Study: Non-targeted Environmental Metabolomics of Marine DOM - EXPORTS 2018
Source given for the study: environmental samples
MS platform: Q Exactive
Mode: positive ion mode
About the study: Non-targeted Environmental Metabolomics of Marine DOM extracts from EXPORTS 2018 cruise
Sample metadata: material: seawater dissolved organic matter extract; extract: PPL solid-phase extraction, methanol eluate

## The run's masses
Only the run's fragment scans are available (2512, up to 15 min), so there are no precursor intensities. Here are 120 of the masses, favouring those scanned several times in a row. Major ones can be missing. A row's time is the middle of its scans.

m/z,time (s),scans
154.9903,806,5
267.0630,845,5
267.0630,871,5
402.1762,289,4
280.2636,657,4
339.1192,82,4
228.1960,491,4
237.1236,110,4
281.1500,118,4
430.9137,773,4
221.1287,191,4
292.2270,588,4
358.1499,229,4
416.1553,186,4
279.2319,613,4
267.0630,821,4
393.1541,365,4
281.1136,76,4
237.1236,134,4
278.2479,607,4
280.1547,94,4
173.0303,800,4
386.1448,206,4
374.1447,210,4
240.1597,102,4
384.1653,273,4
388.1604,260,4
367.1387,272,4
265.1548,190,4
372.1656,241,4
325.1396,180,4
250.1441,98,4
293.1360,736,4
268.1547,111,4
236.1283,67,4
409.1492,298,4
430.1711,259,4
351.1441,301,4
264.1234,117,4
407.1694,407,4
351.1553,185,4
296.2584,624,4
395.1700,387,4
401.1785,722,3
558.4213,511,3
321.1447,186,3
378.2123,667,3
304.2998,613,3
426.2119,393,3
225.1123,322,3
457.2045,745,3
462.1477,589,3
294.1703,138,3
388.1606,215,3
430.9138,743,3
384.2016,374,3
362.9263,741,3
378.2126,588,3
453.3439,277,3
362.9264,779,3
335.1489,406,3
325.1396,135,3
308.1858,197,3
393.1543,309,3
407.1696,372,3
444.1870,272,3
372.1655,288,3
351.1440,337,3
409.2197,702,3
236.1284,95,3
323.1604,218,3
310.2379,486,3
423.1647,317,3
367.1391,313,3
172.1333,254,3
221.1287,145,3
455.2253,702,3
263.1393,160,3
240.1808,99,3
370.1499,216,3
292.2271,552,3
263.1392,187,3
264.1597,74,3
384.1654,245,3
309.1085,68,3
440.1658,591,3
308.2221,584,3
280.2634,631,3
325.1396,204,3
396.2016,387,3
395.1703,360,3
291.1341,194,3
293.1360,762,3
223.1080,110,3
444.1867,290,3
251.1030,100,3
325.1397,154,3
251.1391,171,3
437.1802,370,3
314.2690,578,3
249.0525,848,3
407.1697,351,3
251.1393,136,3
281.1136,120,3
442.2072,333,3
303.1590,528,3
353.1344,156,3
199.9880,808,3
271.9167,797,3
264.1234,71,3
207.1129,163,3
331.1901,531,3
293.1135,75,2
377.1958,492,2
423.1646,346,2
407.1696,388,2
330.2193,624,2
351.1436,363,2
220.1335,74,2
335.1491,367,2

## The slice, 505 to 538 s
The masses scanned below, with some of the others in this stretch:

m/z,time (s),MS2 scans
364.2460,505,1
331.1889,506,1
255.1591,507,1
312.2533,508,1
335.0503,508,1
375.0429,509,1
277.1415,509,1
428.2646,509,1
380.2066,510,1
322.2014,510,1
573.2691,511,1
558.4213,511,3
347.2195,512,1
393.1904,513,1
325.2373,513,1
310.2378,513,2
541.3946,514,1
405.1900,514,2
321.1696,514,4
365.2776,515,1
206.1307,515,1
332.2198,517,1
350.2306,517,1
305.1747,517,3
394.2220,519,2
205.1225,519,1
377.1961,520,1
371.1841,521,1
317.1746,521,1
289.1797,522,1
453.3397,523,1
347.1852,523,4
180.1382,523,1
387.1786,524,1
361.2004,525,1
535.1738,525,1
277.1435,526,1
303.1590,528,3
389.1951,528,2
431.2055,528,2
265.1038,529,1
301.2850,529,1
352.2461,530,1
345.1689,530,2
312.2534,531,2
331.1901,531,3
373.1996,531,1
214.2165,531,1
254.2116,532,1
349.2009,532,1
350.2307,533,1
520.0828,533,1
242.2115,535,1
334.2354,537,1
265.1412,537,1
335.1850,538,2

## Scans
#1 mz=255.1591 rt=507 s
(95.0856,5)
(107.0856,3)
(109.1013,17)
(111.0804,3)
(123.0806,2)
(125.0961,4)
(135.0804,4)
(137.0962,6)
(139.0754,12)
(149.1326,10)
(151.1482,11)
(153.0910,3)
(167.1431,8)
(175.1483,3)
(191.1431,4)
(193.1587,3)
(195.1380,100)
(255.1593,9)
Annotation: Ion formula C14H23O4+; adduct and structure open. Confidence 0.99.
Fragment ions: 95.0856 C7H11+ | 109.1013 C8H13+ | 125.0961 C8H13O+ | 135.0804 C9H11O+ | 137.0962 C9H13O+ | 139.0754 C8H11O2+ | 149.1326 C11H17+ | 151.1482 C11H19+ | 167.1431 C11H19O+ (loss of C3H4O3) | 191.1431 C13H19O+ (loss of CH2O2 + H2O) | 195.1380 C12H19O2+ (loss of C2H4O2) | 255.1593 precursor

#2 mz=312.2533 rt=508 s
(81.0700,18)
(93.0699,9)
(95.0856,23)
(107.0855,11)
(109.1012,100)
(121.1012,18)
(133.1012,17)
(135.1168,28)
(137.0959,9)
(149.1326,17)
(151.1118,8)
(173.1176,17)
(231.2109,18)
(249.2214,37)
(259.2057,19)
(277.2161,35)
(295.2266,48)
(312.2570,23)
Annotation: Ion formula C18H34NO3+; adduct and structure open. Confidence 1.00.
Fragment ions: 81.0700 C6H9+ | 93.0699 C7H9+ | 95.0856 C7H11+ | 107.0855 C8H11+ | 109.1012 C8H13+ | 121.1012 C9H13+ | 133.1012 C10H13+ | 135.1168 C10H15+ | 137.0959 C9H13O+ | 149.1326 C11H17+ | 151.1118 C10H15O+ | 173.1176 C9H17O3+ | 231.2109 C17H27+ | 249.2214 C17H29O+ (loss of CH5NO2) | 259.2057 C18H27O+ (loss of 2 H2O + NH3) | 277.2161 C18H29O2+ (loss of H2O + NH3) | 295.2266 C18H31O3+ (loss of NH3) | 312.2570 precursor

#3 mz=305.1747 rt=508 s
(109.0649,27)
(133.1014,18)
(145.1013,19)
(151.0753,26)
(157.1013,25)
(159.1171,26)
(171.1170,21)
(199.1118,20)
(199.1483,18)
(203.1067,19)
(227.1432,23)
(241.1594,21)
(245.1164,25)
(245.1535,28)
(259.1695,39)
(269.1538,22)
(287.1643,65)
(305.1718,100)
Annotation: Level 3: related to the [M+H]+ ion of parthenolide, C=C1C(=O)OC2C1CCC(C)=CCCC1(C)OC21, with +C3H4O (+56.0262 Da). Likely C18H24O4, observed as [M+H]+. The scaffold is a hypothesis.
Fragment ions: 109.0649 C7H9O+ | 133.1014 C10H13+ | 145.1013 C11H13+ | 151.0753 C9H11O2+ | 157.1013 C12H13+ | 159.1171 C12H15+ | 171.1170 C13H15+ | 199.1118 C14H15O+ | 203.1067 C13H15O2+ | 227.1432 C16H19O+ (loss of C2H6O3) | 241.1594 C17H21O+ (loss of CH2O2 + H2O) | 245.1164 C15H17O3+ (loss of C3H8O) | 245.1535 C16H21O2+ (loss of C2H4O2) | 259.1695 C17H23O2+ (loss of CH2O2) | 269.1538 C18H21O2+ (loss of 2 H2O) | 287.1643 C18H23O3+ (loss of H2O) | 305.1718 precursor

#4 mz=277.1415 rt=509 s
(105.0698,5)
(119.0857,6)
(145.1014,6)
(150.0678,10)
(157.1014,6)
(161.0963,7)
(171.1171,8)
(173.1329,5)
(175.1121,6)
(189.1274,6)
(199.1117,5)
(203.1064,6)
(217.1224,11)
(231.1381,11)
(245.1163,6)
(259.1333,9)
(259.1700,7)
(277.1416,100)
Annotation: Ion formula C14H22NaO4+; adduct and structure open. This ion alone may not settle the call. Confidence 0.92.
Fragment ions: 105.0698 C8H9+ | 119.0857 C9H11+ | 145.1014 C11H13+ | 150.0678 C9H10O2+• | 157.1014 C12H13+ | 161.0963 C11H13O+ | 171.1171 C13H15+ | 173.1329 C13H17+ | 175.1121 C12H15O+ | 189.1274 C13H17O+ | 199.1117 C14H15O+ | 203.1064 C13H15O2+ | 217.1224 C14H17O2+ | 277.1416 precursor

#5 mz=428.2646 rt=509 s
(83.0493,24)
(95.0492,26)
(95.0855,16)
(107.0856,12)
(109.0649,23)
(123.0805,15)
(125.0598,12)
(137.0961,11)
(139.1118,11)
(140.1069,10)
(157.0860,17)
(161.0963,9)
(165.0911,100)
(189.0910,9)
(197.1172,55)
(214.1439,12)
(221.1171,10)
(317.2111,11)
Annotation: Ion formula C22H38NO7+; adduct and structure open. Confidence 1.00.
Fragment ions: 83.0493 C5H7O+ | 95.0492 C6H7O+ | 95.0855 C7H11+ | 107.0856 C8H11+ | 109.0649 C7H9O+ | 125.0598 C7H9O2+ | 137.0961 C9H13O+ | 139.1118 C9H15O+ | 140.1069 C8H14NO+ | 157.0860 C8H13O3+ | 161.0963 C11H13O+ | 165.0911 C10H13O2+ | 189.0910 C12H13O2+ | 197.1172 C11H17O3+ | 214.1439 C11H20NO3+ | 221.1171 C13H17O3+ | 317.2111 C20H29O3+

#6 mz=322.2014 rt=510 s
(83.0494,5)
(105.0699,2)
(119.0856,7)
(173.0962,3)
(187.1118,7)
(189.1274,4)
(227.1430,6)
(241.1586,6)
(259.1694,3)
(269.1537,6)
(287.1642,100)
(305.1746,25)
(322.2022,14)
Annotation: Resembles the [M+NH4]+ spectrum of Psilostachyin B (C=C1C(=O)OC2C1CCC(C)=C1CCC(=O)OC12C, m/z 280.1543); the precursor differs by +C3H6. So [M+NH4]+ of C18H24O4. Treat the relationship as a lead only.
Fragment ions: 105.0699 C8H9+ | 119.0856 C9H11+ | 187.1118 C13H15O+ | 189.1274 C13H17O+ | 227.1430 C16H19O+ | 241.1586 C17H21O+ | 259.1694 C17H23O2+ (loss of CH5NO2) | 269.1537 C18H21O2+ (loss of 2 H2O + NH3) | 287.1642 C18H23O3+ (loss of H2O + NH3) | 305.1746 C18H25O4+ (loss of NH3) | 322.2022 precursor

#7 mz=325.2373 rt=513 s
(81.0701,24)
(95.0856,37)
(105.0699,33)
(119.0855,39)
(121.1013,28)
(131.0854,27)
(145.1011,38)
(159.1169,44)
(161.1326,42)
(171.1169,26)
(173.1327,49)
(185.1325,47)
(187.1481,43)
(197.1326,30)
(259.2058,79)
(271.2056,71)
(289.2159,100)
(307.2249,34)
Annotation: Ion formula C19H33O4+; adduct and structure open. Confidence 0.99.
Fragment ions: 81.0701 C6H9+ | 95.0856 C7H11+ | 105.0699 C8H9+ | 119.0855 C9H11+ | 121.1013 C9H13+ | 131.0854 C10H11+ | 145.1011 C11H13+ | 159.1169 C12H15+ | 161.1326 C12H17+ | 171.1169 C13H15+ | 173.1327 C13H17+ | 259.2058 C18H27O+ | 271.2056 C19H27O+ (loss of 3 H2O) | 289.2159 C19H29O2+ (loss of 2 H2O)

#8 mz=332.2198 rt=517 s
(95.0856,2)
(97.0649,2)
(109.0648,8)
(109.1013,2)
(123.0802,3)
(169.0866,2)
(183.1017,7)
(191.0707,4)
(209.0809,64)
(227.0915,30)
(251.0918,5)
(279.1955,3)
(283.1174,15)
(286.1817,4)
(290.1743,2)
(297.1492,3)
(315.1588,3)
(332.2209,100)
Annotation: Ion formula C18H31NNaO3+; adduct and structure open. This ion alone may not settle the call. Some main peaks are unassigned, so the spectrum may be mixed.

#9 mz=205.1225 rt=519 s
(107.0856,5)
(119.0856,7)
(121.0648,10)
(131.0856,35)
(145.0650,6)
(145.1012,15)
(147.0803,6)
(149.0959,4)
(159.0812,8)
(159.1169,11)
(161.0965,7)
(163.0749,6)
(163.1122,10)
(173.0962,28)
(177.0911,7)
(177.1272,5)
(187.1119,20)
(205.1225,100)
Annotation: Ion formula C13H17O2+; adduct and structure open. Confidence 1.00.
Fragment ions: 107.0856 C8H11+ (loss of C5H6O2) | 119.0856 C9H11+ (loss of C4H6O2) | 121.0648 C8H9O+ (loss of C5H8O) | 131.0856 C10H11+ (loss of C3H6O2) | 145.0650 C10H9O+ (loss of C3H8O) | 145.1012 C11H13+ (loss of C2H4O2) | 147.0803 C10H11O+ (loss of C3H6O) | 149.0959 C10H13O+ (loss of C3H4O) | 159.0812 C11H11O+ (loss of C2H6O) | 159.1169 C12H15+ (loss of CH2O2) | 161.0965 C11H13O+ (loss of C2H4O) | 163.0749 C10H11O2+ (loss of C3H6) | 163.1122 C11H15O+ (loss of C2H2O) | 173.0962 C12H13O+ (loss of CH4O) | 177.0911 C11H13O2+ (loss of C2H4) | 177.1272 C12H17O+ (loss of CO) | 187.1119 C13H15O+ (loss of H2O) | 205.1225 precursor

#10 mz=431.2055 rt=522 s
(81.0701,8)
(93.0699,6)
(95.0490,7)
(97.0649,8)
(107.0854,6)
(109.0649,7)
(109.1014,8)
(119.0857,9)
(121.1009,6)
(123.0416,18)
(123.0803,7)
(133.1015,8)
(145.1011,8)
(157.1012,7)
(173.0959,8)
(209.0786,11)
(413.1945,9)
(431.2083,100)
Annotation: Mass differences fit H2O to 413.1945. By mass alone: 157.1012 C12H13+, 145.1011 C11H13+, 133.1015 C10H13+, 121.1009 C9H13+, 119.0857 C9H11+, 109.1014 C8H13+, 109.0649 C7H9O+, 107.0854 C8H11+, 97.0649 C6H9O+, 95.0490 C6H7O+, 93.0699 C7H9+, 81.0701 C6H9+. Ranked ion formulas (unconfirmed): C22H32NaO7+ 0.22.

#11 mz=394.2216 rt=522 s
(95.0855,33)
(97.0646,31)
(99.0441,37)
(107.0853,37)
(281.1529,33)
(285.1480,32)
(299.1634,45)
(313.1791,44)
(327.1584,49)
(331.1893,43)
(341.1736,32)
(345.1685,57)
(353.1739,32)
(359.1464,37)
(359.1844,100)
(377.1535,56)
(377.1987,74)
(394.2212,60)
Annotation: C21H32NO6+; most likely C21H28O6 as [M+NH4]+. No structure assigned. Confidence 0.95.
Fragment ions: 95.0855 C7H11+ | 97.0646 C6H9O+ | 99.0441 C5H7O2+ | 107.0853 C8H11+ | 281.1529 C19H21O2+ | 285.1480 C18H21O3+ | 299.1634 C19H23O3+ | 313.1791 C20H25O3+ | 327.1584 C20H23O4+ | 359.1844 C21H27O5+ (loss of H2O + NH3) | 394.2212 precursor

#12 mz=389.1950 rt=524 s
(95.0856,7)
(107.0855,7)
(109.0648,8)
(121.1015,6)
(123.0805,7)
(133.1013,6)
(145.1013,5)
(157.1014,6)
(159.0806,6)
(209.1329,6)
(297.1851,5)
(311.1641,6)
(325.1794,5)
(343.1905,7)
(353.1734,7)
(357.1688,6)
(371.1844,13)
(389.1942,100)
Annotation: Best ion formula, uncertain: C22H29O6+. Confidence 0.57.
Fragment ions: 95.0856 C7H11+ | 107.0855 C8H11+ | 109.0648 C7H9O+ | 121.1015 C9H13+ | 133.1013 C10H13+ | 145.1013 C11H13+ | 157.1014 C12H13+ | 159.0806 C11H11O+ | 209.1329 C16H17+ | 297.1851 C20H25O2+ (loss of C2H4O4) | 311.1641 C20H23O3+ (loss of C2H6O3) | 325.1794 C21H25O3+ (loss of CH2O2 + H2O) | 343.1905 C21H27O4+ (loss of CH2O2) | 357.1688 C21H25O5+ (loss of CH4O) | 371.1844 C22H27O5+ (loss of H2O) | 389.1942 precursor

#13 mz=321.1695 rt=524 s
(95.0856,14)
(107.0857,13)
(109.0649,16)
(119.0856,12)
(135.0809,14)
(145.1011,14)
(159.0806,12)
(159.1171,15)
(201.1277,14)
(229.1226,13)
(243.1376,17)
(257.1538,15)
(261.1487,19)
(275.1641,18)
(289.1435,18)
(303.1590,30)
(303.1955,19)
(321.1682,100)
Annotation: C18H25O5+; most likely C18H24O5 as [M+H]+. No structure assigned. Confidence 0.87.
Fragment ions: 95.0856 C7H11+ | 107.0857 C8H11+ | 109.0649 C7H9O+ | 119.0856 C9H11+ | 135.0809 C9H11O+ | 145.1011 C11H13+ | 159.0806 C11H11O+ | 159.1171 C12H15+ | 201.1277 C14H17O+ | 229.1226 C15H17O2+ (loss of C3H8O3) | 243.1376 C16H19O2+ (loss of C2H6O3) | 257.1538 C17H21O2+ (loss of CH2O2 + H2O) | 261.1487 C16H21O3+ (loss of C2H4O2) | 275.1641 C17H23O3+ (loss of CH2O2) | 289.1435 C17H21O4+ (loss of CH4O) | 303.1590 C18H23O4+ (loss of H2O) | 321.1682 precursor

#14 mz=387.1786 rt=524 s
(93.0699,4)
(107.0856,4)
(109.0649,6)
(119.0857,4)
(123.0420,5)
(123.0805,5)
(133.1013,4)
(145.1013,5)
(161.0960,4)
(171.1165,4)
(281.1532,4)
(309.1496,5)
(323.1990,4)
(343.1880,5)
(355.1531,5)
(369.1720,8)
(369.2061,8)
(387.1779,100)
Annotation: Best ion formula, uncertain: C20H28NaO6+. This scan alone may not settle the call. Confidence 0.78.
Fragment ions: 93.0699 C7H9+ | 107.0856 C8H11+ | 109.0649 C7H9O+ | 119.0857 C9H11+ | 123.0420 C5H8NaO2+ | 133.1013 C10H13+ | 145.1013 C11H13+ | 161.0960 C11H13O+ | 171.1165 C13H15+ | 281.1532 C19H21O2+ | 309.1496 C20H21O3+ | 343.1880 C19H28NaO4+ (loss of CO2) | 387.1779 precursor

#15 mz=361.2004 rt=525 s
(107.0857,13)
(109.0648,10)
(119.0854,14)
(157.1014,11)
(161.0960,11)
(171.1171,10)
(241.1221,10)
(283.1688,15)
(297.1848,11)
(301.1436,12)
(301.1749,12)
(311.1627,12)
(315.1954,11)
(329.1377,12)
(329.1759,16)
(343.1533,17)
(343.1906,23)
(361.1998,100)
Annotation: Ion formula C21H29O5+; adduct and structure open. Confidence 1.00.
Fragment ions: 107.0857 C8H11+ | 109.0648 C7H9O+ | 119.0854 C9H11+ | 157.1014 C12H13+ | 161.0960 C11H13O+ | 171.1171 C13H15+ | 241.1221 C16H17O2+ | 283.1688 C19H23O2+ (loss of C2H6O3) | 297.1848 C20H25O2+ (loss of CH2O2 + H2O) | 301.1436 C18H21O4+ (loss of C3H8O) | 315.1954 C20H27O3+ (loss of CH2O2) | 329.1759 C20H25O4+ (loss of CH4O) | 343.1906 C21H27O4+ (loss of H2O) | 361.1998 precursor

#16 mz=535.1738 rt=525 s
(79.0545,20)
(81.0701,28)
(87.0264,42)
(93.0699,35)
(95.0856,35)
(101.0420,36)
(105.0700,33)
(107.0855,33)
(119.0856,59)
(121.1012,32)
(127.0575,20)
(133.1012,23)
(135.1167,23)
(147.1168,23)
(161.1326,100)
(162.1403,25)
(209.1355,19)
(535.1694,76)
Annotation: By mass alone: 161.1326 C12H17+, 147.1168 C11H15+, 135.1167 C10H15+, 133.1012 C10H13+, 121.1012 C9H13+, 119.0856 C9H11+, 107.0855 C8H11+, 105.0700 C8H9+, 95.0856 C7H11+, 93.0699 C7H9+, 81.0701 C6H9+, 79.0545 C6H7+. Ranked ion formulas (unconfirmed): C31H33Cl2N2S+ 0.11.

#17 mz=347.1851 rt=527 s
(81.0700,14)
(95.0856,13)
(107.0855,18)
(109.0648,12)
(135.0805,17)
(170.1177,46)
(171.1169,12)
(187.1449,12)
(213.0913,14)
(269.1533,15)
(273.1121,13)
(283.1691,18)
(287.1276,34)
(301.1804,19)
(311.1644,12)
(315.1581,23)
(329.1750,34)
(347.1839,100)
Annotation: Ion formula C20H27O5+; adduct and structure open. Confidence 0.99.
Fragment ions: 81.0700 C6H9+ | 95.0856 C7H11+ | 107.0855 C8H11+ | 109.0648 C7H9O+ | 135.0805 C9H11O+ | 171.1169 C13H15+ | 213.0913 C14H13O2+ | 269.1533 C18H21O2+ (loss of C2H6O3) | 273.1121 C16H17O4+ (loss of C4H10O) | 283.1691 C19H23O2+ (loss of CH2O2 + H2O) | 287.1276 C17H19O4+ (loss of C3H8O) | 301.1804 C19H25O3+ (loss of CH2O2) | 311.1644 C20H23O3+ (loss of 2 H2O) | 329.1750 C20H25O4+ (loss of H2O) | 347.1839 precursor

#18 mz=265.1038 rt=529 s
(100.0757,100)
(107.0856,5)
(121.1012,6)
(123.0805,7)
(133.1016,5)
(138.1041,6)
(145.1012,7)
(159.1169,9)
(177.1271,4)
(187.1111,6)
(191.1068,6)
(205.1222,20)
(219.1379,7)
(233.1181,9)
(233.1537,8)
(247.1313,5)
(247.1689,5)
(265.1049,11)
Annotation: Best ion formula, uncertain: C12H18NaO5+. May be an in-source fragment. Some main peaks are unassigned, so the spectrum may be mixed.

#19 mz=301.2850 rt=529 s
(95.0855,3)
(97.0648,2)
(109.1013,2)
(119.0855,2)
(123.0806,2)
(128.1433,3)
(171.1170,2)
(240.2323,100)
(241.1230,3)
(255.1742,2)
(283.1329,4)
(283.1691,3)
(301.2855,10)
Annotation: C17H37N2O2+; most likely C17H36N2O2 as [M+H]+. No structure assigned. Confidence 0.82.
Structure candidates for C17H36N2O2 [M+H]+, most likely first: lauramidopropyl dimethylamine oxide, CCCCCCCCCCCC(=O)NCCC[N+](C)(C)[O-] (0.49) | not listed (0.51)
Fragment ions: 240.2323 C15H30NO+ (loss of C2H7NO) | 301.2855 precursor

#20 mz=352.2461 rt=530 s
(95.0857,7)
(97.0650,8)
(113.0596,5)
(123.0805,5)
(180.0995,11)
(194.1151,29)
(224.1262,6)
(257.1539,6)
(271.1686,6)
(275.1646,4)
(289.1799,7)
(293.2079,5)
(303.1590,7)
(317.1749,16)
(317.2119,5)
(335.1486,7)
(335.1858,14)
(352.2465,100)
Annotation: By mass alone: 113.0596 C6H9O2+, 97.0650 C6H9O+, 95.0857 C7H11+.

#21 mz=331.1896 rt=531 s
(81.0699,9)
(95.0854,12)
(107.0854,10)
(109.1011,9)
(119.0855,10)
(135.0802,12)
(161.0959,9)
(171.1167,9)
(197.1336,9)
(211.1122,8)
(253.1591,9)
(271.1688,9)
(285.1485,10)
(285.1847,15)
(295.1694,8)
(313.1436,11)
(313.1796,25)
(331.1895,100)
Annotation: Best ion formula, uncertain: C20H27O4+. Confidence 0.81.
Fragment ions: 81.0699 C6H9+ | 95.0854 C7H11+ | 107.0854 C8H11+ | 109.1011 C8H13+ | 119.0855 C9H11+ | 135.0802 C9H11O+ | 161.0959 C11H13O+ | 171.1167 C13H15+ | 211.1122 C15H15O+ | 253.1591 C18H21O+ (loss of C2H6O3) | 271.1688 C18H23O2+ (loss of C2H4O2) | 285.1485 C18H21O3+ (loss of C2H6O) | 285.1847 C19H25O2+ (loss of CH2O2) | 295.1694 C20H23O2+ (loss of 2 H2O) | 313.1796 C20H25O3+ (loss of H2O) | 331.1895 precursor

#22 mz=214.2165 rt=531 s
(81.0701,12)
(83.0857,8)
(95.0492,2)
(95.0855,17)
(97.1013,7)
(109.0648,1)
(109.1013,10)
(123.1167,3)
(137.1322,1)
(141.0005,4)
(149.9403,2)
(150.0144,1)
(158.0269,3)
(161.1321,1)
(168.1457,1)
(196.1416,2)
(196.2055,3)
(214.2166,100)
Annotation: C13H28NO+; most likely C13H27NO as [M+H]+. No structure assigned. Confidence 0.95.
Structure candidates for C13H27NO [M+H]+, most likely first: 2-aminotridec-4-en-1-ol, CCCCCCCCC=CCC(N)CO (0.23) | 13-aminotridecan-2-one, CC(=O)CCCCCCCCCCCN (0.13) | 11-(oxiran-2-yl)undecan-1-amine, NCCCCCCCCCCCC1CO1 (0.08) | not listed (0.56)
Fragment ions: 81.0701 C6H9+ | 83.0857 C6H11+ | 95.0855 C7H11+ | 97.1013 C7H13+ | 109.1013 C8H13+ | 137.1322 C10H17+ | 196.2055 C13H26N+ (loss of H2O) | 214.2166 precursor

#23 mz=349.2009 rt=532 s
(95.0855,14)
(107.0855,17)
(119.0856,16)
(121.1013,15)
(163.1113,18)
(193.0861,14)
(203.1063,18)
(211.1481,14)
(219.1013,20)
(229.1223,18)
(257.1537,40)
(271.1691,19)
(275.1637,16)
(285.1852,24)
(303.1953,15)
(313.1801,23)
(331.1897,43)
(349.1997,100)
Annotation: Ion formula C20H29O5+; adduct and structure open. Confidence 1.00.
Fragment ions: 95.0855 C7H11+ | 107.0855 C8H11+ | 119.0856 C9H11+ | 121.1013 C9H13+ | 163.1113 C11H15O+ | 193.0861 C11H13O3+ | 203.1063 C13H15O2+ | 211.1481 C16H19+ | 219.1013 C13H15O3+ | 229.1223 C15H17O2+ | 257.1537 C17H21O2+ (loss of C3H8O3) | 271.1691 C18H23O2+ (loss of C2H6O3) | 275.1637 C17H23O3+ (loss of C3H6O2) | 285.1852 C19H25O2+ (loss of CH2O2 + H2O) | 303.1953 C19H27O3+ (loss of CH2O2) | 313.1801 C20H25O3+ (loss of 2 H2O) | 331.1897 C20H27O4+ (loss of H2O) | 349.1997 precursor

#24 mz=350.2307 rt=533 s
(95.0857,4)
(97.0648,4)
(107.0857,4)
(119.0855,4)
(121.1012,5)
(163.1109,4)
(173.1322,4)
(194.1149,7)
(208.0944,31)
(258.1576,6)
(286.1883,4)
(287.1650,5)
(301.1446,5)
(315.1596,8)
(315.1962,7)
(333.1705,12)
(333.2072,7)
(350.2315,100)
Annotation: By mass alone: 173.1322 C13H17+, 121.1012 C9H13+, 119.0855 C9H11+, 107.0857 C8H11+, 97.0648 C6H9O+, 95.0857 C7H11+.

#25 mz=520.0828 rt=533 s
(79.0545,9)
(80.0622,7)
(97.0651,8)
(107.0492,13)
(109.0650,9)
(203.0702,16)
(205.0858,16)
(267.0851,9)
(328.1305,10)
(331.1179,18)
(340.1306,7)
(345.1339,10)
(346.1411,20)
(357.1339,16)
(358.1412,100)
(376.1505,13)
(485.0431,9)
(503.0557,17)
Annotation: Mass differences fit NH3 to 503.0557. By mass alone: 109.0650 C7H9O+, 107.0492 C7H7O+, 97.0651 C6H9O+, 79.0545 C6H7+.

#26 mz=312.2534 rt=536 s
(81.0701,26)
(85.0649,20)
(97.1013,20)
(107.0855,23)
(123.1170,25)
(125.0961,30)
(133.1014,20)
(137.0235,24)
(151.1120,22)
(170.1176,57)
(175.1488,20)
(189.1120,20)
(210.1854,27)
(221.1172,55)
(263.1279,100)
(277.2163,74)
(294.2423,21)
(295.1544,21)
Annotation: Ion formula C18H34NO3+; adduct and structure open. Confidence 0.99.
Fragment ions: 81.0701 C6H9+ | 85.0649 C5H9O+ | 97.1013 C7H13+ | 107.0855 C8H11+ | 123.1170 C9H15+ | 125.0961 C8H13O+ | 133.1014 C10H13+ | 151.1120 C10H15O+ | 170.1176 C9H16NO2+ | 210.1854 C13H24NO+ | 277.2163 C18H29O2+ (loss of H2O + NH3) | 294.2423 C18H32NO2+ (loss of H2O)

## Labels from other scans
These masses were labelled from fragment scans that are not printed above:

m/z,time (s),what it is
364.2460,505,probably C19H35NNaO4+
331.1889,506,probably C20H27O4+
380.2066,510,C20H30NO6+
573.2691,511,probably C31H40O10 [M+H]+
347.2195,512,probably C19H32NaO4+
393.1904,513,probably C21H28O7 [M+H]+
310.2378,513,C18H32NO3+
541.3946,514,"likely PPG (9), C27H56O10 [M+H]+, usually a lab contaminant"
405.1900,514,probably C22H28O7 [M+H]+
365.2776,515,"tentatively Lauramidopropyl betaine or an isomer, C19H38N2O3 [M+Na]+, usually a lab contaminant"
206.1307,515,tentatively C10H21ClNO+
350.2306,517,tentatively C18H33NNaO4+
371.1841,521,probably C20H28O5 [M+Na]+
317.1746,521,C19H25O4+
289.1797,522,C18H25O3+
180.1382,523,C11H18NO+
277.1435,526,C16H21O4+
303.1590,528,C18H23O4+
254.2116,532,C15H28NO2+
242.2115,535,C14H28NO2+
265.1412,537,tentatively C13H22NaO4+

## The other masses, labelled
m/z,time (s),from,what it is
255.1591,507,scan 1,C14H23O4+
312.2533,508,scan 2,C18H34NO3+
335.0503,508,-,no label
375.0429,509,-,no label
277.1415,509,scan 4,probably C14H22NaO4+
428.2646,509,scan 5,C22H38NO7+
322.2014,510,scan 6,probably C18H24O4 [M+NH4]+
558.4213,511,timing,"probably [M+NH4]+ of the molecule that gives 541.3946 (likely PPG (9)), usually a lab contaminant"
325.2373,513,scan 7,C19H33O4+
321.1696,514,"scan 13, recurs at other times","probably C18H24O5 [M+H]+ (perhaps background, or a peak's tail)"
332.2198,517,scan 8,probably C18H31NNaO3+ (the spectrum may be mixed)
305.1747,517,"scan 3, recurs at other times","probably C18H24O4 [M+H]+ (perhaps background, or a peak's tail)"
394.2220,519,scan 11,probably C21H28O6 [M+NH4]+
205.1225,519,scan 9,C13H17O2+
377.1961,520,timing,probably [M+H]+ of the molecule that gives 394.2220 (C21H28O6)
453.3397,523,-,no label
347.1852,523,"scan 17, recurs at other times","C20H27O5+ (perhaps background, or a peak's tail)"
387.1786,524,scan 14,tentatively C20H28NaO6+
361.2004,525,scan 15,C21H29O5+
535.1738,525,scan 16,no label
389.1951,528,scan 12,tentatively C22H29O6+
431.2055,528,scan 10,no label
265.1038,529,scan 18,tentatively C12H18NaO5+ (the spectrum may be mixed)
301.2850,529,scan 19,probably C17H36N2O2 [M+H]+
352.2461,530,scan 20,no label
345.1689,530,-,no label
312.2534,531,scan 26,C18H34NO3+
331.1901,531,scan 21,tentatively C20H27O4+
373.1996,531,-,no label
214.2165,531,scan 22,probably C13H27NO [M+H]+
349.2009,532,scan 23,C20H29O5+
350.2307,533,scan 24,no label
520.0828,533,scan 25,no label
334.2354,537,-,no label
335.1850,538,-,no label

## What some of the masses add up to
- At 514 s, 2 masses probably come from one molecule, likely PPG (9) (C27H56O10), usually a lab contaminant: 541.3946 [M+H]+ and 558.4213 [M+NH4]+.
- At 519 s, 2 masses probably come from one molecule, C21H28O6: 394.2220 [M+NH4]+ and 377.1961 [M+H]+.